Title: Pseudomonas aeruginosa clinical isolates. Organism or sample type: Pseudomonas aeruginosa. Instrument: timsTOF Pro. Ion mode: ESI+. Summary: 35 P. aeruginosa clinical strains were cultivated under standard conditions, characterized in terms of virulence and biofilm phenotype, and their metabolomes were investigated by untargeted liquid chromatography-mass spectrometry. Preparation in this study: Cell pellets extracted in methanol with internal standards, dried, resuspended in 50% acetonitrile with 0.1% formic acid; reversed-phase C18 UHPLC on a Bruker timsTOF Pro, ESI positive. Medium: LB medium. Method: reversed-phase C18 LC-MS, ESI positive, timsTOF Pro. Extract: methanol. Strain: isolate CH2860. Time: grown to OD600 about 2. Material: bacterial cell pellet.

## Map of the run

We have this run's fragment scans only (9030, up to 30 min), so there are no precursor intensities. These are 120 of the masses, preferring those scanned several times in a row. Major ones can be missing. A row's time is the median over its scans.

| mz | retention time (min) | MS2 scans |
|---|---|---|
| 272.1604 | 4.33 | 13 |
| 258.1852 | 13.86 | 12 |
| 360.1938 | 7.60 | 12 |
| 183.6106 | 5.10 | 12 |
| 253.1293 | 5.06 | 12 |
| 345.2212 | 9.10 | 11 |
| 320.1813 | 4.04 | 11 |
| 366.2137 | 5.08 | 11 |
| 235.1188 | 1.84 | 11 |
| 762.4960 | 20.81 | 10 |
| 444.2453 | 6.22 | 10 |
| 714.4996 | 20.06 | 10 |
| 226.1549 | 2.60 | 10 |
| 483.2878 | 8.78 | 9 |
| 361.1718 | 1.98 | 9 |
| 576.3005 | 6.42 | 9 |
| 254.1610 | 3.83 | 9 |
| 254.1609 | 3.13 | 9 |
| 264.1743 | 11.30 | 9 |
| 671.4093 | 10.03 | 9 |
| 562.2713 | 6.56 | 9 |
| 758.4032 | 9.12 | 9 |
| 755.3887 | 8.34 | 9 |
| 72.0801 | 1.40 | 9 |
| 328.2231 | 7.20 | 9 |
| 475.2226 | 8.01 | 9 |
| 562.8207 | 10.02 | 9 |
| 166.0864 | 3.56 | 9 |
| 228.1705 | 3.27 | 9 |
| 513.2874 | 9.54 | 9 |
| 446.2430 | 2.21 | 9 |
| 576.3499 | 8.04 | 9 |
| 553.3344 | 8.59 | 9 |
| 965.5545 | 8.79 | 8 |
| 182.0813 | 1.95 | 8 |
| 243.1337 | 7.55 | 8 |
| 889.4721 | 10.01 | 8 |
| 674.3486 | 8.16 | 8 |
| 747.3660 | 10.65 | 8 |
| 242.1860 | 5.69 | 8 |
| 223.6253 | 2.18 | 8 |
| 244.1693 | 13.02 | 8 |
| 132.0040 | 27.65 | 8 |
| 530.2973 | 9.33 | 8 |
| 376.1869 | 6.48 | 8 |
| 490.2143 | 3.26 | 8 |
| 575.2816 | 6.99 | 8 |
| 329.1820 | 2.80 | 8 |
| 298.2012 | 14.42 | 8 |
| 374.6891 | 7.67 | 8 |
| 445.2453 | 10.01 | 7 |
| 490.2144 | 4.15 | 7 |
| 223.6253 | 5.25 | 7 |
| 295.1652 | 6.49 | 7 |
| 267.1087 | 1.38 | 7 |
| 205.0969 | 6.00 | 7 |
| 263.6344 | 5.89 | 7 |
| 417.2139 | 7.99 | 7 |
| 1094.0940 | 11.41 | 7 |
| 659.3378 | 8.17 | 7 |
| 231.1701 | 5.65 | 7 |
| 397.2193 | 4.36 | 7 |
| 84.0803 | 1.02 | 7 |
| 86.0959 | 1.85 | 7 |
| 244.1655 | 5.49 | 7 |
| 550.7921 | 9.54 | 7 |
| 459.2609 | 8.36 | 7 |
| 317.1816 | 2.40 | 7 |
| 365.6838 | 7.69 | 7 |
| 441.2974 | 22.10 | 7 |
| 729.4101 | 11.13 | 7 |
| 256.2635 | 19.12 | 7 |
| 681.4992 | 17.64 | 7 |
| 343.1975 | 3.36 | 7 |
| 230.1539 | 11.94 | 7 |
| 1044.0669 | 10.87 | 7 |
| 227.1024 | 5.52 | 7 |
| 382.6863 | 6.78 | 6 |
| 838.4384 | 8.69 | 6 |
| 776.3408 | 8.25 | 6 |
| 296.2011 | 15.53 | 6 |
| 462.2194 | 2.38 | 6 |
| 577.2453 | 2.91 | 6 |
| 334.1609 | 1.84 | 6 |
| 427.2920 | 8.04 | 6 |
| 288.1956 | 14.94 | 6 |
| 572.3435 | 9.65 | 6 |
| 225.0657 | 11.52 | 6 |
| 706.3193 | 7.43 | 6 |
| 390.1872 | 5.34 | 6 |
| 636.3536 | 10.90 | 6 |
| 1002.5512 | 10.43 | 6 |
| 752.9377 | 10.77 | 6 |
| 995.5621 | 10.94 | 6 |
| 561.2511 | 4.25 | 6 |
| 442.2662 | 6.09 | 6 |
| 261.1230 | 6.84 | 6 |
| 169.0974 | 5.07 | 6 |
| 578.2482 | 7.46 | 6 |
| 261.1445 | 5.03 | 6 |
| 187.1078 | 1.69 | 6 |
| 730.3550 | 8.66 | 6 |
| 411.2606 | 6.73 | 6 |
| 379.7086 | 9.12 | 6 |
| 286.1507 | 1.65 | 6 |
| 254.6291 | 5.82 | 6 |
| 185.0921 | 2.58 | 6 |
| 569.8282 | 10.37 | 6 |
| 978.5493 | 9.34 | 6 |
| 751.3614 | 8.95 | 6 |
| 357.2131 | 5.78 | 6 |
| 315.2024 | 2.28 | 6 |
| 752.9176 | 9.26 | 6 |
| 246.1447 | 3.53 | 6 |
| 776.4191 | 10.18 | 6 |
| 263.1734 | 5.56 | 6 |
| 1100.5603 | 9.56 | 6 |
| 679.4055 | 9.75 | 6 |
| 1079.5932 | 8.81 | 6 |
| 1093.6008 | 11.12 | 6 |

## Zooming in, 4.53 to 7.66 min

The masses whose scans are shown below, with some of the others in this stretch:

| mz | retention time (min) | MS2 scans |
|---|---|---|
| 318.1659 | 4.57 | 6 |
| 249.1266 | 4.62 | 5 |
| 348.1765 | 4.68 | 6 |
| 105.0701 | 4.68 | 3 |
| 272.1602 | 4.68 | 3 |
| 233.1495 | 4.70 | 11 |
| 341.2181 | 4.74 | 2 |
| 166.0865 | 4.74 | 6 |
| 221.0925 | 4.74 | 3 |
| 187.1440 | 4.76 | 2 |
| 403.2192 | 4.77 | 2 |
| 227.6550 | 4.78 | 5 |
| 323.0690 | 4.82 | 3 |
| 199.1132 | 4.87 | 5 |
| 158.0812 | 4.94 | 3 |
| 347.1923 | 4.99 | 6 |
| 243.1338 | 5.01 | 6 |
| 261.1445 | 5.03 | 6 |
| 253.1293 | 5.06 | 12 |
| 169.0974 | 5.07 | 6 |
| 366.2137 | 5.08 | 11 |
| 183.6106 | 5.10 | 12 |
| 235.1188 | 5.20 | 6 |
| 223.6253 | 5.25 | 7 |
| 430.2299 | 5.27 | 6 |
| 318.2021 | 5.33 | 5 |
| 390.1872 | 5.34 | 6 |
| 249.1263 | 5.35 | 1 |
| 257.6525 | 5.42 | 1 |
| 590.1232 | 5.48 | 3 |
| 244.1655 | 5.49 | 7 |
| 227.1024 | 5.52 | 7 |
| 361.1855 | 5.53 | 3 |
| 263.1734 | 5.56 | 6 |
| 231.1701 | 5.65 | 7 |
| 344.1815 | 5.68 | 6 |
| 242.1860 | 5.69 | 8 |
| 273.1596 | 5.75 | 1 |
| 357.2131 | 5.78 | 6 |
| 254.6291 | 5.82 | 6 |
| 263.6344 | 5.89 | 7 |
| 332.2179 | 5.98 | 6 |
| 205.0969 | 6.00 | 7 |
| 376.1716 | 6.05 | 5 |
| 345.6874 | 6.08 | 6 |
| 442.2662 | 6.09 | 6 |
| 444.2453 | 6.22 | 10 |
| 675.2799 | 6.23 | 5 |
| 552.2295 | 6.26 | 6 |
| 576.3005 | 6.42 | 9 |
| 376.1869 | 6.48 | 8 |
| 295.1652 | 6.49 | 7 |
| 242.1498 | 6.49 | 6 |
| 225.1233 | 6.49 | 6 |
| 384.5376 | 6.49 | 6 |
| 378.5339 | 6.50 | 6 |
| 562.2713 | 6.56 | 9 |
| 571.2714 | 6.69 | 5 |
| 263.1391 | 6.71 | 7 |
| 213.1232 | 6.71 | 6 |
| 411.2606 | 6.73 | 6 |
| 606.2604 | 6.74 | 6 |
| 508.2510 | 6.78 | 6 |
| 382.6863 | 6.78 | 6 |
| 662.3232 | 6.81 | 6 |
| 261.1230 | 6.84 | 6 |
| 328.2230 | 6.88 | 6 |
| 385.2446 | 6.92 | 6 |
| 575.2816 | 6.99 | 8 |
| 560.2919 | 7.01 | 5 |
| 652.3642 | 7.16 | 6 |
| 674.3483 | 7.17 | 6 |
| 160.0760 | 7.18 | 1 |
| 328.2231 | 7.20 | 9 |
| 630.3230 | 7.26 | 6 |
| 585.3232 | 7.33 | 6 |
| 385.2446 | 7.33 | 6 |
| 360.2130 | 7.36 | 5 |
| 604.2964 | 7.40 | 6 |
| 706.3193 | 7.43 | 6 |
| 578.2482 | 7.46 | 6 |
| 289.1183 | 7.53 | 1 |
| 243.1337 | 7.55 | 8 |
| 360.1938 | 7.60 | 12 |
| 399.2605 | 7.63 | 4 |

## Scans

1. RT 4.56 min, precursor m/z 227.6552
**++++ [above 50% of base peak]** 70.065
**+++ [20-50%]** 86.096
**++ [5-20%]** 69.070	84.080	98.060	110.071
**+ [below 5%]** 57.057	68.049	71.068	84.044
No confident match or formula.

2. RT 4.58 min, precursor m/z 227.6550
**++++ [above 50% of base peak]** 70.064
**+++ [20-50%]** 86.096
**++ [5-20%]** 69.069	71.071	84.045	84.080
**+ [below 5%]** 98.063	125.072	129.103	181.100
Unassigned.

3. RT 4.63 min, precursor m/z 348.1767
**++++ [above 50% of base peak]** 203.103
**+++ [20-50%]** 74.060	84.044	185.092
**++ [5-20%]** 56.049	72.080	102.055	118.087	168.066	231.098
[M+H]+ of C14H25N3O7; a weak lead is Thr-Glu-Val, CC(C)C(NC(=O)C(CCC(=O)O)NC(=O)C(N)C(C)O)C(=O)O or something close to it. Confidence 0.51. Likely class: Carboxylic acids and derivatives.
Candidates for C14H25N3O7 [M+H]+, with the chance of each: Thr-Glu-Val, CC(C)C(NC(=O)C(CCC(=O)O)NC(=O)C(N)C(C)O)C(=O)O (0.38); something else (0.62)
Assigned peaks: m/z 56.049 C3H6N+; m/z 72.080 C4H10N+; m/z 74.060 C3H8NO+; m/z 84.044 C4H6NO+; m/z 102.055 C4H8NO2+; m/z 118.087 C5H12NO2+; m/z 168.066 C8H10NO3+ (loss of C6H16N2O4); m/z 185.092 C8H13N2O3+ (loss of C6H13NO4); m/z 203.103 C8H15N2O4+ (loss of C6H11NO3); m/z 231.098 C9H15N2O5+ (loss of C5H11NO2)

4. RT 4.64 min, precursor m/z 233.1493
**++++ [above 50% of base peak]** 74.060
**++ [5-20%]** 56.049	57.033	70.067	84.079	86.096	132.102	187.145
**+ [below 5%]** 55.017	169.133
C10H21N2O4+; most likely C10H20N2O4 as [M+H]+. No structure assigned. Confidence 0.94. Likely class: Carboxylic acids and derivatives.
Assigned peaks: m/z 56.049 C3H6N+ (loss of C7H15NO4); m/z 57.033 C3H5O+ (loss of C7H16N2O3); m/z 74.060 C3H8NO+ (loss of C7H13NO3); m/z 86.096 C5H12N+ (loss of C5H9NO4); m/z 132.102 C6H14NO2+ (loss of C4H7NO2); m/z 187.145 C9H19N2O2+ (loss of CH2O2)

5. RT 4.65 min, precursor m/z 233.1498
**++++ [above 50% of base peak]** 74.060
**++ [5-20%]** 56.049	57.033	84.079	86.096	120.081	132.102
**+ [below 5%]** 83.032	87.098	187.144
C10H21N2O4+; most likely C10H20N2O4 as [M+H]+. No structure assigned. Confidence 0.95. Likely class: Carboxylic acids and derivatives.
Assigned peaks: m/z 56.049 C3H6N+ (loss of C7H15NO4); m/z 74.060 C3H8NO+ (loss of C7H13NO3); m/z 86.096 C5H12N+ (loss of C5H9NO4); m/z 120.081 C8H10N+; m/z 132.102 C6H14NO2+ (loss of C4H7NO2)

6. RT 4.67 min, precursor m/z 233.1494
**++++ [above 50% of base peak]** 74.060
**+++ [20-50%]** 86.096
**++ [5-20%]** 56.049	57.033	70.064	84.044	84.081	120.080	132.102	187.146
C10H21N2O4+; most likely C10H20N2O4 as [M+H]+. No structure assigned. Confidence 0.96. Likely class: Carboxylic acids and derivatives.
Assigned peaks: m/z 56.049 C3H6N+ (loss of C7H15NO4); m/z 57.033 C3H5O+ (loss of C7H16N2O3); m/z 74.060 C3H8NO+ (loss of C7H13NO3); m/z 84.044 C4H6NO+ (loss of C6H15NO3); m/z 84.081 C5H10N+ (loss of C5H11NO4); m/z 86.096 C5H12N+ (loss of C5H9NO4); m/z 120.080 C8H10N+; m/z 132.102 C6H14NO2+ (loss of C4H7NO2)

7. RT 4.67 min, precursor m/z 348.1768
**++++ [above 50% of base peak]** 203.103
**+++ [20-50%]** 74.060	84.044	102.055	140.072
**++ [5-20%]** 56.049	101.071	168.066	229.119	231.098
[M+H]+ of C14H25N3O7; a weak lead is Thr-Glu-Val, CC(C)C(NC(=O)C(CCC(=O)O)NC(=O)C(N)C(C)O)C(=O)O or something close to it. Confidence 0.52. Likely class: Carboxylic acids and derivatives.
Candidates for C14H25N3O7 [M+H]+, with the chance of each: Thr-Glu-Val, CC(C)C(NC(=O)C(CCC(=O)O)NC(=O)C(N)C(C)O)C(=O)O (0.38); something else (0.62)
Assigned peaks: m/z 56.049 C3H6N+; m/z 74.060 C3H8NO+; m/z 84.044 C4H6NO+; m/z 101.071 C4H9N2O+; m/z 102.055 C4H8NO2+; m/z 140.072 C7H10NO2+; m/z 168.066 C8H10NO3+ (loss of C6H16N2O4); m/z 203.103 C8H15N2O4+ (loss of C6H11NO3); m/z 229.119 C10H17N2O4+ (loss of C4H9NO3); m/z 231.098 C9H15N2O5+ (loss of C5H11NO2)

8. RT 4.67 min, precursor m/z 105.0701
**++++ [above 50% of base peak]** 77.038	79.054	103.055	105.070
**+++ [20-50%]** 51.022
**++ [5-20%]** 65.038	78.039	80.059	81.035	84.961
The ion is C8H9+. This scan alone may not settle the call. Confidence 0.98.
Assigned peaks: m/z 65.038 C5H5+ (loss of C3H4); m/z 77.038 C6H5+ (loss of C2H4); m/z 79.054 C6H7+ (loss of C2H2); m/z 105.070 C8H9+ (precursor)

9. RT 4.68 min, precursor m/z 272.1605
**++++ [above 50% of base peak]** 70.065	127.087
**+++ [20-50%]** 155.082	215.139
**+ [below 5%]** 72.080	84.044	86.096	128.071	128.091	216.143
[M+H]+ of C12H21N3O4; a weak lead is Gly-Pro-Val, CC(C)C(NC(=O)C1CCCN1C(=O)CN)C(=O)O or something close to it. Confidence 0.68. Likely class: Polypeptides.
Assigned peaks: m/z 70.065 C4H8N+; m/z 127.087 C6H11N2O+ (loss of C6H11NO3); m/z 155.082 C7H11N2O2+ (loss of C5H11NO2); m/z 215.139 C10H19N2O3+ (loss of C2H3NO)

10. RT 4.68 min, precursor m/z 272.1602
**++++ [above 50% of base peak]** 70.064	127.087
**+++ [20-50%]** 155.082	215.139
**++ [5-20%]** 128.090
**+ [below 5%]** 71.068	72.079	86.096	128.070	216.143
[M+H]+ of C12H21N3O4; a weak lead is Gly-Pro-Val, CC(C)C(NC(=O)C1CCCN1C(=O)CN)C(=O)O or something close to it. Confidence 0.68. Likely class: Polypeptides.
Assigned peaks: m/z 70.064 C4H8N+; m/z 127.087 C6H11N2O+ (loss of C6H11NO3); m/z 155.082 C7H11N2O2+ (loss of C5H11NO2); m/z 215.139 C10H19N2O3+ (loss of C2H3NO)

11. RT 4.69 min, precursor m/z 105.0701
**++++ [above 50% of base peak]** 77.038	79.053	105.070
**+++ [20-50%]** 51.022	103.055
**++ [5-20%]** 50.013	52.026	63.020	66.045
The ion is C8H9+. This scan alone may not settle the call. Confidence 0.98.
Assigned peaks: m/z 77.038 C6H5+ (loss of C2H4); m/z 79.053 C6H7+ (loss of C2H2); m/z 105.070 C8H9+ (precursor)

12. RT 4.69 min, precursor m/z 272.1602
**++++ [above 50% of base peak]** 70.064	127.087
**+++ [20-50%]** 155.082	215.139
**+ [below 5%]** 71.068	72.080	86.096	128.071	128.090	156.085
[M+H]+ of C12H21N3O4; a weak lead is Gly-Pro-Val, CC(C)C(NC(=O)C1CCCN1C(=O)CN)C(=O)O or something close to it. Confidence 0.68. Likely class: Polypeptides.
Assigned peaks: m/z 70.064 C4H8N+; m/z 127.087 C6H11N2O+ (loss of C6H11NO3); m/z 155.082 C7H11N2O2+ (loss of C5H11NO2); m/z 215.139 C10H19N2O3+ (loss of C2H3NO)

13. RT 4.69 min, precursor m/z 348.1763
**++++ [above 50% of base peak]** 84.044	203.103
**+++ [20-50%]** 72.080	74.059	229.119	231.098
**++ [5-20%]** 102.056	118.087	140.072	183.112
[M+H]+ of C14H25N3O7; a weak lead is Thr-Glu-Val, CC(C)C(NC(=O)C(CCC(=O)O)NC(=O)C(N)C(C)O)C(=O)O or something close to it. Confidence 0.52. Likely class: Carboxylic acids and derivatives.
Candidates for C14H25N3O7 [M+H]+, with the chance of each: Thr-Glu-Val, CC(C)C(NC(=O)C(CCC(=O)O)NC(=O)C(N)C(C)O)C(=O)O (0.38); something else (0.62)
Assigned peaks: m/z 72.080 C4H10N+; m/z 84.044 C4H6NO+; m/z 102.056 C4H8NO2+; m/z 140.072 C7H10NO2+; m/z 203.103 C8H15N2O4+ (loss of C6H11NO3); m/z 229.119 C10H17N2O4+ (loss of C4H9NO3); m/z 231.098 C9H15N2O5+ (loss of C5H11NO2)

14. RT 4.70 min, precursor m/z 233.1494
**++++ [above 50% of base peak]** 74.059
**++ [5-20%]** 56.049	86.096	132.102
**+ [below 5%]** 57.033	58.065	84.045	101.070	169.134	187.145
C10H21N2O4+; most likely C10H20N2O4 as [M+H]+. No structure assigned. Confidence 0.99. Likely class: Carboxylic acids and derivatives.
Assigned peaks: m/z 56.049 C3H6N+ (loss of C7H15NO4); m/z 74.059 C3H8NO+ (loss of C7H13NO3); m/z 86.096 C5H12N+ (loss of C5H9NO4); m/z 132.102 C6H14NO2+ (loss of C4H7NO2); m/z 187.145 C9H19N2O2+ (loss of CH2O2)

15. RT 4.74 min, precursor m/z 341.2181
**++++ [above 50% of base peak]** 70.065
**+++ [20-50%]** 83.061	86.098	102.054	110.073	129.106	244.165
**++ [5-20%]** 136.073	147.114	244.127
[M+H]+ of C16H28N4O4; a weak lead is prolylprolyllysine, NCCCCC(NC(=O)C1CCCN1C(=O)C1CCCN1)C(=O)O or something close to it. Confidence 0.59.
Candidates for C16H28N4O4 [M+H]+, with the chance of each: prolylprolyllysine, NCCCCC(NC(=O)C1CCCN1C(=O)C1CCCN1)C(=O)O (0.43); Pro-Lys-Pro, NCCCCC(NC(=O)C1CCCN1)C(=O)N1CCCC1C(=O)O (0.07); something else (0.50)
Assigned peaks: m/z 70.065 C4H8N+; m/z 83.061 C4H7N2+; m/z 102.054 C4H8NO2+; m/z 244.165 C11H22N3O3+ (loss of C5H7NO)

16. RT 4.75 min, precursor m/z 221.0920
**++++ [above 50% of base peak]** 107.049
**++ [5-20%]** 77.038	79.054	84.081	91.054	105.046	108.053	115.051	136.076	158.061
[M+H]+ of C11H12N2O3; a weak lead is O=C1CNC(=O)C(Cc2ccc(O)cc2)N1 or something close to it. Confidence 0.65.
Assigned peaks: m/z 77.038 C6H5+ (loss of C5H8N2O3); m/z 79.054 C6H7+ (loss of C5H6N2O3); m/z 84.081 C5H10N+ (loss of C6H3NO3); m/z 91.054 C7H7+ (loss of C4H6N2O3); m/z 107.049 C7H7O+ (loss of C4H6N2O2); m/z 115.051 C4H7N2O2+ (loss of C7H6O); m/z 136.076 C8H10NO+ (loss of C3H3NO2); m/z 158.061 C10H8NO+ (loss of CH5NO2)

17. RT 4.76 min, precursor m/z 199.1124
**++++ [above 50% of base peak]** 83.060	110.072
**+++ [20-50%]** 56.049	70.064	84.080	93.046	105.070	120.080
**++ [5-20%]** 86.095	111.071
Fragments with one fitting formula: 105.070 C8H9+.

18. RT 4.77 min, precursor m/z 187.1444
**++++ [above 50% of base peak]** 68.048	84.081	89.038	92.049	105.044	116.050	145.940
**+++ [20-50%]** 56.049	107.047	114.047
Ion formula probably C9H19N2O2+. Possibly formed in the source.

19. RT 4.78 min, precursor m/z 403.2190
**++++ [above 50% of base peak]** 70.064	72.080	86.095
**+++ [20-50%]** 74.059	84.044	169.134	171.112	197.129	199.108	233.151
C17H31N4O7+; most likely C17H30N4O7 as [M+H]+. No structure assigned. Confidence 0.91. Likely class: Polypeptides. This scan alone may not settle the call.
Candidates for C17H30N4O7 [M+H]+, with the chance of each: CC(C)C(NC(=O)C1CCCN1C(=O)C(N)C(C)O)C(=O)NC(CO)C(=O)O (in silico) (0.17); something else (0.83)
Assigned peaks: m/z 70.064 C4H8N+; m/z 84.044 C4H6NO+; m/z 169.134 C9H17N2O+; m/z 171.112 C8H15N2O2+; m/z 197.129 C10H17N2O2+; m/z 199.108 C9H15N2O3+; m/z 233.151 C10H21N2O4+ (loss of C7H10N2O3)

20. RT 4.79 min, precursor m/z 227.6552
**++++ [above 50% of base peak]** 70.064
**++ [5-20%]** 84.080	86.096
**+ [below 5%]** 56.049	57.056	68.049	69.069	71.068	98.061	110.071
No confident match or formula.

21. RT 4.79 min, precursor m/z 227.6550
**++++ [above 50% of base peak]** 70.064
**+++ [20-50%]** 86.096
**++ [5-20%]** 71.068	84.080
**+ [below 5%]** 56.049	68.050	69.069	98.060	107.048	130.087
Unassigned.

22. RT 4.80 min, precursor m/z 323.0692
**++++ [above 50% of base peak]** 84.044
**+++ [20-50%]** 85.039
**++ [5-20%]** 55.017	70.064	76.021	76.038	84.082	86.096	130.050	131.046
Fragments with one fitting formula: 130.050 C5H8NO3+, 85.039 C3H5N2O+, 84.082 C5H10N+.

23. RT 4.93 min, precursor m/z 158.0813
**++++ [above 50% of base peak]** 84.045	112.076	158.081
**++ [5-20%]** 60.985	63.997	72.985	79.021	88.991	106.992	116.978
C7H12NO3+; most likely C7H11NO3 as [M+H]+. No structure assigned. Confidence 0.71.
Candidates, with the chance of each: 1-ethyl-5-oxopyrrolidine-2-carboxylic acid, CCN1C(=O)CCC1C(=O)O as [M+H]+ (0.08); 2-(ethylamino)pentanedioic acid, CCNC(CCC(=O)O)C(=O)O as [M+H-H2O]+ (0.03); something else (0.89)
Assigned peaks: m/z 84.045 C4H6NO+ (loss of C3H6O2); m/z 112.076 C6H10NO+ (loss of CH2O2); m/z 158.081 C7H12NO3+ (precursor)

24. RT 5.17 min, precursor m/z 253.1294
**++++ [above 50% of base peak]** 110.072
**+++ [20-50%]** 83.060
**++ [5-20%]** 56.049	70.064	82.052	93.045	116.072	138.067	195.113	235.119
The ion is C11H17N4O3+. Confidence 1.00.
Assigned peaks: m/z 56.049 C3H6N+ (loss of C8H11N3O3); m/z 83.060 C4H7N2+ (loss of C7H10N2O3); m/z 93.045 C5H5N2+ (loss of C6H12N2O3); m/z 110.072 C5H8N3+ (loss of C6H9NO3); m/z 138.067 C6H8N3O+ (loss of C5H9NO2); m/z 195.113 C10H15N2O2+ (loss of CH2N2O); m/z 235.119 C11H15N4O2+ (loss of H2O)

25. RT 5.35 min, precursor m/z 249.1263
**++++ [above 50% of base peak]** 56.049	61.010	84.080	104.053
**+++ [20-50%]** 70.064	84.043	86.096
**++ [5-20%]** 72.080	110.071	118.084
[M+H]+ of C10H20N2O3S; a weak lead is met-val, CSCCC(N)C(=O)NC(C(=O)O)C(C)C or something close to it. Confidence 0.58. Likely class: Carboxylic acids and derivatives.
Candidates for C10H20N2O3S [M+H]+, with the chance of each: met-val, CSCCC(N)C(=O)NC(C(=O)O)C(C)C (0.43); something else (0.57)
Assigned peaks: m/z 56.049 C3H6N+ (loss of C7H15NO3S); m/z 61.010 C2H5S+ (loss of C8H16N2O3); m/z 70.064 C4H8N+ (loss of C6H13NO3S); m/z 72.080 C4H10N+ (loss of C6H11NO3S); m/z 84.043 C4H6NO+ (loss of C6H15NO2S); m/z 84.080 C5H10N+ (loss of C5H11NO3S); m/z 86.096 C5H12N+ (loss of C5H9NO3S); m/z 104.053 C4H10NS+ (loss of C6H11NO3)

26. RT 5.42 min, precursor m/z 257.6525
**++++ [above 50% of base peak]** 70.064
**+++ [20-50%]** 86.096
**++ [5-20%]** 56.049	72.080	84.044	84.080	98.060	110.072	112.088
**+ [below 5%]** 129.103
Fragments with one fitting formula: 56.049 C3H6N+.

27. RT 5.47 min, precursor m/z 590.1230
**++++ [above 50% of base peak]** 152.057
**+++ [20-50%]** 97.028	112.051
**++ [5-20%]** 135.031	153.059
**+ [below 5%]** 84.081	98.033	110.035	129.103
Ion formula probably C19H25N7O13P+. Confidence 0.77.
Assigned peaks: m/z 84.081 C5H10N+; m/z 97.028 C5H5O2+; m/z 110.035 C4H4N3O+; m/z 112.051 C4H6N3O+; m/z 135.031 C5H3N4O+; m/z 152.057 C5H6N5O+

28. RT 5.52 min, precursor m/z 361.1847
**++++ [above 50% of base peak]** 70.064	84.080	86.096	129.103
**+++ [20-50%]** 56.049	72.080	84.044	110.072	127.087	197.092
Fragments with one fitting formula: 129.103 C6H13N2O+, 127.087 C6H11N2O+, 86.096 C5H12N+, 84.080 C5H10N+, 84.044 C4H6NO+, 72.080 C4H10N+, 56.049 C3H6N+. Often a marker: 86.096 (leucine or isoleucine immonium), 84.080 (lysine or pipecolate immonium), 84.044 (glutamate or glutamine fragment); isomers are possible.

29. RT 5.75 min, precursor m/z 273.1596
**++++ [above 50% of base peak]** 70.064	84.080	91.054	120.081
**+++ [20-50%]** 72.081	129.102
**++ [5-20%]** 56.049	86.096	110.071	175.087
C16H21N2O2+; most likely C16H20N2O2 as [M+H]+. No structure assigned. Confidence 0.70.
Assigned peaks: m/z 56.049 C3H6N+; m/z 70.064 C4H8N+; m/z 72.081 C4H10N+; m/z 84.080 C5H10N+ (loss of C11H11NO2); m/z 86.096 C5H12N+ (loss of C11H9NO2); m/z 91.054 C7H7+ (loss of C9H14N2O2); m/z 120.081 C8H10N+ (loss of C8H11NO2); m/z 129.102 C6H13N2O+ (loss of C10H8O); m/z 175.087 C10H11N2O+ (loss of C6H10O)

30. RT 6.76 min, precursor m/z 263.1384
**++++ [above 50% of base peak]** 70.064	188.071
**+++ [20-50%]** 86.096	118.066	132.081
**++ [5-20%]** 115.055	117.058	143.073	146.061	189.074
C14H19N2O3+; most likely C14H18N2O3 as [M+H]+. No structure assigned. Confidence 0.80.
Assigned peaks: m/z 70.064 C4H8N+ (loss of C10H11NO3); m/z 86.096 C5H12N+ (loss of C9H7NO3); m/z 115.055 C9H7+ (loss of C5H12N2O3); m/z 117.058 C8H7N+•; m/z 118.066 C8H8N+ (loss of C6H11NO3); m/z 132.081 C9H10N+ (loss of C5H9NO3); m/z 143.073 C10H9N+•; m/z 146.061 C9H8NO+ (loss of C5H11NO2); m/z 188.071 C11H10NO2+ (loss of C3H9NO)

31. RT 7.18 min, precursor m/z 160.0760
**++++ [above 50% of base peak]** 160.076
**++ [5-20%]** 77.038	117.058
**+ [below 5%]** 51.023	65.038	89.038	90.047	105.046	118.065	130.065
C10H10NO+; most likely C10H9NO as [M+H]+. No structure assigned. This scan alone may not settle the call. Confidence 0.91.
Assigned peaks: m/z 51.023 C4H3+ (loss of C6H7NO); m/z 77.038 C6H5+ (loss of C4H5NO); m/z 89.038 C7H5+ (loss of C3H5NO); m/z 90.047 C7H6+•; m/z 117.058 C8H7N+•; m/z 118.065 C8H8N+ (loss of C2H2O); m/z 130.065 C9H8N+ (loss of CH2O); m/z 160.076 C10H10NO+ (precursor)

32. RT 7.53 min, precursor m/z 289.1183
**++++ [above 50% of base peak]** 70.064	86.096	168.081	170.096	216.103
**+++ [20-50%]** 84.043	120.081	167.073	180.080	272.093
Neutral losses: NH3 to 272.093. Fragments with one fitting formula: 170.096 C12H12N+, 120.081 C8H10N+, 86.096 C5H12N+. Often a marker: 120.081 (phenylalanine immonium), 86.096 (leucine or isoleucine immonium); isomers are possible.

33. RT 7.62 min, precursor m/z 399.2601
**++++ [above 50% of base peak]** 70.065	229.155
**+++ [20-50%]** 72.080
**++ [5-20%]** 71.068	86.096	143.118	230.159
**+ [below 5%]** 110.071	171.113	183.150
[M+H]+ of C19H34N4O5; a weak lead is CCC(C)C(NC(=O)C1CCCN1C(=O)C(NC(=O)C(C)N)C(C)C)C(=O)O or something close to it. Confidence 0.52.
Candidates for C19H34N4O5 [M+H]+, with the chance of each: CCC(C)C(NC(=O)C1CCCN1C(=O)C(NC(=O)C(C)N)C(C)C)C(=O)O (0.36); CC(C)CC(NC(=O)C1CCCN1C(=O)C(NC(=O)C(C)N)C(C)C)C(=O)O (in silico) (0.03); something else (0.61)
Assigned peaks: m/z 70.065 C4H8N+; m/z 72.080 C4H10N+; m/z 86.096 C5H12N+; m/z 143.118 C7H15N2O+; m/z 171.113 C8H15N2O2+; m/z 229.155 C11H21N2O3+ (loss of C8H14N2O2)

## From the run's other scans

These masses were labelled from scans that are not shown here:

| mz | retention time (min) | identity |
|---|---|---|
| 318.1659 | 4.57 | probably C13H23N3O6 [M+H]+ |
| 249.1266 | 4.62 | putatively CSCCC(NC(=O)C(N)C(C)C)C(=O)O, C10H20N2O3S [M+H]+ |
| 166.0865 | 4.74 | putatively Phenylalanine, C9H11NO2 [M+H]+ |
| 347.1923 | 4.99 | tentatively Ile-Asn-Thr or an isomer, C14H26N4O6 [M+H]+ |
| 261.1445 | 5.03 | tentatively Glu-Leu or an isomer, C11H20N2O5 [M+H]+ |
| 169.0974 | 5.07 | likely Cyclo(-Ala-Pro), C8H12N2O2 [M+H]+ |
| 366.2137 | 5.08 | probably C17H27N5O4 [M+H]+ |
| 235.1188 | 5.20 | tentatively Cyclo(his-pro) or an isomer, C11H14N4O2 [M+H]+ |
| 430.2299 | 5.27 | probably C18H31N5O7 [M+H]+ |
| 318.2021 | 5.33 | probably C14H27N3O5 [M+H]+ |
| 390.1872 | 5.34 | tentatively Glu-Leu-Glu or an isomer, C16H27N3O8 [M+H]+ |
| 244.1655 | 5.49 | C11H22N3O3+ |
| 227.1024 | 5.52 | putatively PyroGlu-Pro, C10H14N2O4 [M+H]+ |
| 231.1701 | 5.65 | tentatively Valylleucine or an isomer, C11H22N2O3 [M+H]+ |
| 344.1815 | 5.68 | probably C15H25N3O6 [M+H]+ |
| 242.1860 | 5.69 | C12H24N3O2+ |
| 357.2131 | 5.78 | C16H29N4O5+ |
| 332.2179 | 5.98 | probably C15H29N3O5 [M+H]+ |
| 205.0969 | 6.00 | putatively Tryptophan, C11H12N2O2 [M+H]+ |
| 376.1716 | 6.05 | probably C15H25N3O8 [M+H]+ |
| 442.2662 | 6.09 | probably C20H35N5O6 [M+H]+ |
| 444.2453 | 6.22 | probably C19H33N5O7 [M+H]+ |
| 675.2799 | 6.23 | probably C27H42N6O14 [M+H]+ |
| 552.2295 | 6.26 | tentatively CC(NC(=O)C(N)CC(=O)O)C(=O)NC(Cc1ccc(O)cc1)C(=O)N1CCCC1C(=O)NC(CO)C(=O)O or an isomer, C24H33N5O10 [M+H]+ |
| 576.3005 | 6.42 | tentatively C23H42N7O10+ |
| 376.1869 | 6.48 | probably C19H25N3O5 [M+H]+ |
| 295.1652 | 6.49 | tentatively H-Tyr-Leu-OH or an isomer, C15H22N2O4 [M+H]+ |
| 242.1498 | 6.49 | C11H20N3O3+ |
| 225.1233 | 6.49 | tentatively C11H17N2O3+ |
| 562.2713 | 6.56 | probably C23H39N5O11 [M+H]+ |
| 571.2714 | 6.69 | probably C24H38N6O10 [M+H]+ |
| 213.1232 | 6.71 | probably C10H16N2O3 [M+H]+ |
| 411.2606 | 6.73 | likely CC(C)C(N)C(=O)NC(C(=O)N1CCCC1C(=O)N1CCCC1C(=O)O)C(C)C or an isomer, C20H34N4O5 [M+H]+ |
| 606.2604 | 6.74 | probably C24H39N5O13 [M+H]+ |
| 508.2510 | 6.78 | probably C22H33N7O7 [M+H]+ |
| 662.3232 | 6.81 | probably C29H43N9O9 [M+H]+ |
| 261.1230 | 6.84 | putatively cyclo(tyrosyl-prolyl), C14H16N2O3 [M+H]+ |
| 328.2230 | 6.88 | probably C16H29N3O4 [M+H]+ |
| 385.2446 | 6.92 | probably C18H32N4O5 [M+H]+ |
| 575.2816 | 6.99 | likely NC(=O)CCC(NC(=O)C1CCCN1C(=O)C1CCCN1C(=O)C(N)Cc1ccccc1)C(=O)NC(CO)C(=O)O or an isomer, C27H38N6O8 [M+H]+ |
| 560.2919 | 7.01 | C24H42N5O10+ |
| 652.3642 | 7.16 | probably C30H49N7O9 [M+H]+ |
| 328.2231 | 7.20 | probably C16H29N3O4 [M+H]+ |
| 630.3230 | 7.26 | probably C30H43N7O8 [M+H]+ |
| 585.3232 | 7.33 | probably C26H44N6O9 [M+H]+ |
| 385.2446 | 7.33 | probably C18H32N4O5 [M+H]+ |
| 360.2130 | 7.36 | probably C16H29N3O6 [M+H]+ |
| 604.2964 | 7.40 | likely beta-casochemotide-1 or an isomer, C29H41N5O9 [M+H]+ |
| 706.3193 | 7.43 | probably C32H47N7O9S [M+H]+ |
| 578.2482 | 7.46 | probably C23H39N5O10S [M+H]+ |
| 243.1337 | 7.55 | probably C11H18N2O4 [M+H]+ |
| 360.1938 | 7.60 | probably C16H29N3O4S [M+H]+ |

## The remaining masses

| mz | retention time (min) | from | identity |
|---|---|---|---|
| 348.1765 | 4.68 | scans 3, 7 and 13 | tentatively Thr-Glu-Val or an isomer, C14H25N3O7 [M+H]+ |
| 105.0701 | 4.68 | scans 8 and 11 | probably C8H9+ |
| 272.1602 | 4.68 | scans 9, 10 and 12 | tentatively Gly-Pro-Val or an isomer, C12H21N3O4 [M+H]+ |
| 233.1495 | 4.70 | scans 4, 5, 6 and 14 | probably C10H20N2O4 [M+H]+ |
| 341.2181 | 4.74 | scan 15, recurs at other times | tentatively prolylprolyllysine or an isomer, C16H28N4O4 [M+H]+ (perhaps background, or a peak's tail) |
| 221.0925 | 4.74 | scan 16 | tentatively O=C1CNC(=O)C(Cc2ccc(O)cc2)N1 or an isomer, C11H12N2O3 [M+H]+ |
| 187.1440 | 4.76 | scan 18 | tentatively C9H19N2O2+ |
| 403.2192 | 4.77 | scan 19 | probably C17H30N4O7 [M+H]+ |
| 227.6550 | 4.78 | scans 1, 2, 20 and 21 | not assigned |
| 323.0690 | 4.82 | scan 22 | not assigned |
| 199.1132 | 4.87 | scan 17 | not assigned |
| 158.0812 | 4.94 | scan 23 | probably C7H11NO3 [M+H]+ |
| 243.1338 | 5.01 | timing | probably [M+H-H2O]+ of the molecule that gives 261.1445 (tentatively Glu-Leu or an isomer) |
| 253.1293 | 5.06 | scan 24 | C11H17N4O3+ |
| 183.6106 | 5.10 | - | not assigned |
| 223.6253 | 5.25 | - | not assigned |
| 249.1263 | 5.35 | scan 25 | tentatively met-val or an isomer, C10H20N2O3S [M+H]+ |
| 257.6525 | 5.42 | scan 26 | not assigned |
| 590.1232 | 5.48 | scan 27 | tentatively C19H25N7O13P+ |
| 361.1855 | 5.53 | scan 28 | not assigned |
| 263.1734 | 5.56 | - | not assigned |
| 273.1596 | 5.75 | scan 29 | probably C16H20N2O2 [M+H]+ |
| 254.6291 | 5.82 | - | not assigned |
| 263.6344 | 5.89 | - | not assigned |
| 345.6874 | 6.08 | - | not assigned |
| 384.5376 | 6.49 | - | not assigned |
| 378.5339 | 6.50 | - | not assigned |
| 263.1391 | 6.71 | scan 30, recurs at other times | probably C14H18N2O3 [M+H]+ (perhaps background, or a peak's tail) |
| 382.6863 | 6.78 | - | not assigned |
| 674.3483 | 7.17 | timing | probably [M+Na]+ of the molecule that gives 652.3642 (C30H49N7O9) |
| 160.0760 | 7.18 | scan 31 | probably C10H9NO [M+H]+ |
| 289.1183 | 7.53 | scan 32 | not assigned |
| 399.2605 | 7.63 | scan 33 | tentatively CCC(C)C(NC(=O)C1CCCN1C(=O)C(NC(=O)C(C)N)C(C)C)C(=O)O or an isomer, C19H34N4O5 [M+H]+ |

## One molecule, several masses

- At 5.03 min, 2 masses probably come from one molecule, tentatively Glu-Leu or an isomer (C11H20N2O5): 261.1445 [M+H]+ and 243.1338 [M+H-H2O]+.
- At 7.16 min, 2 masses probably come from one molecule, C30H49N7O9: 652.3642 [M+H]+ and 674.3483 [M+Na]+.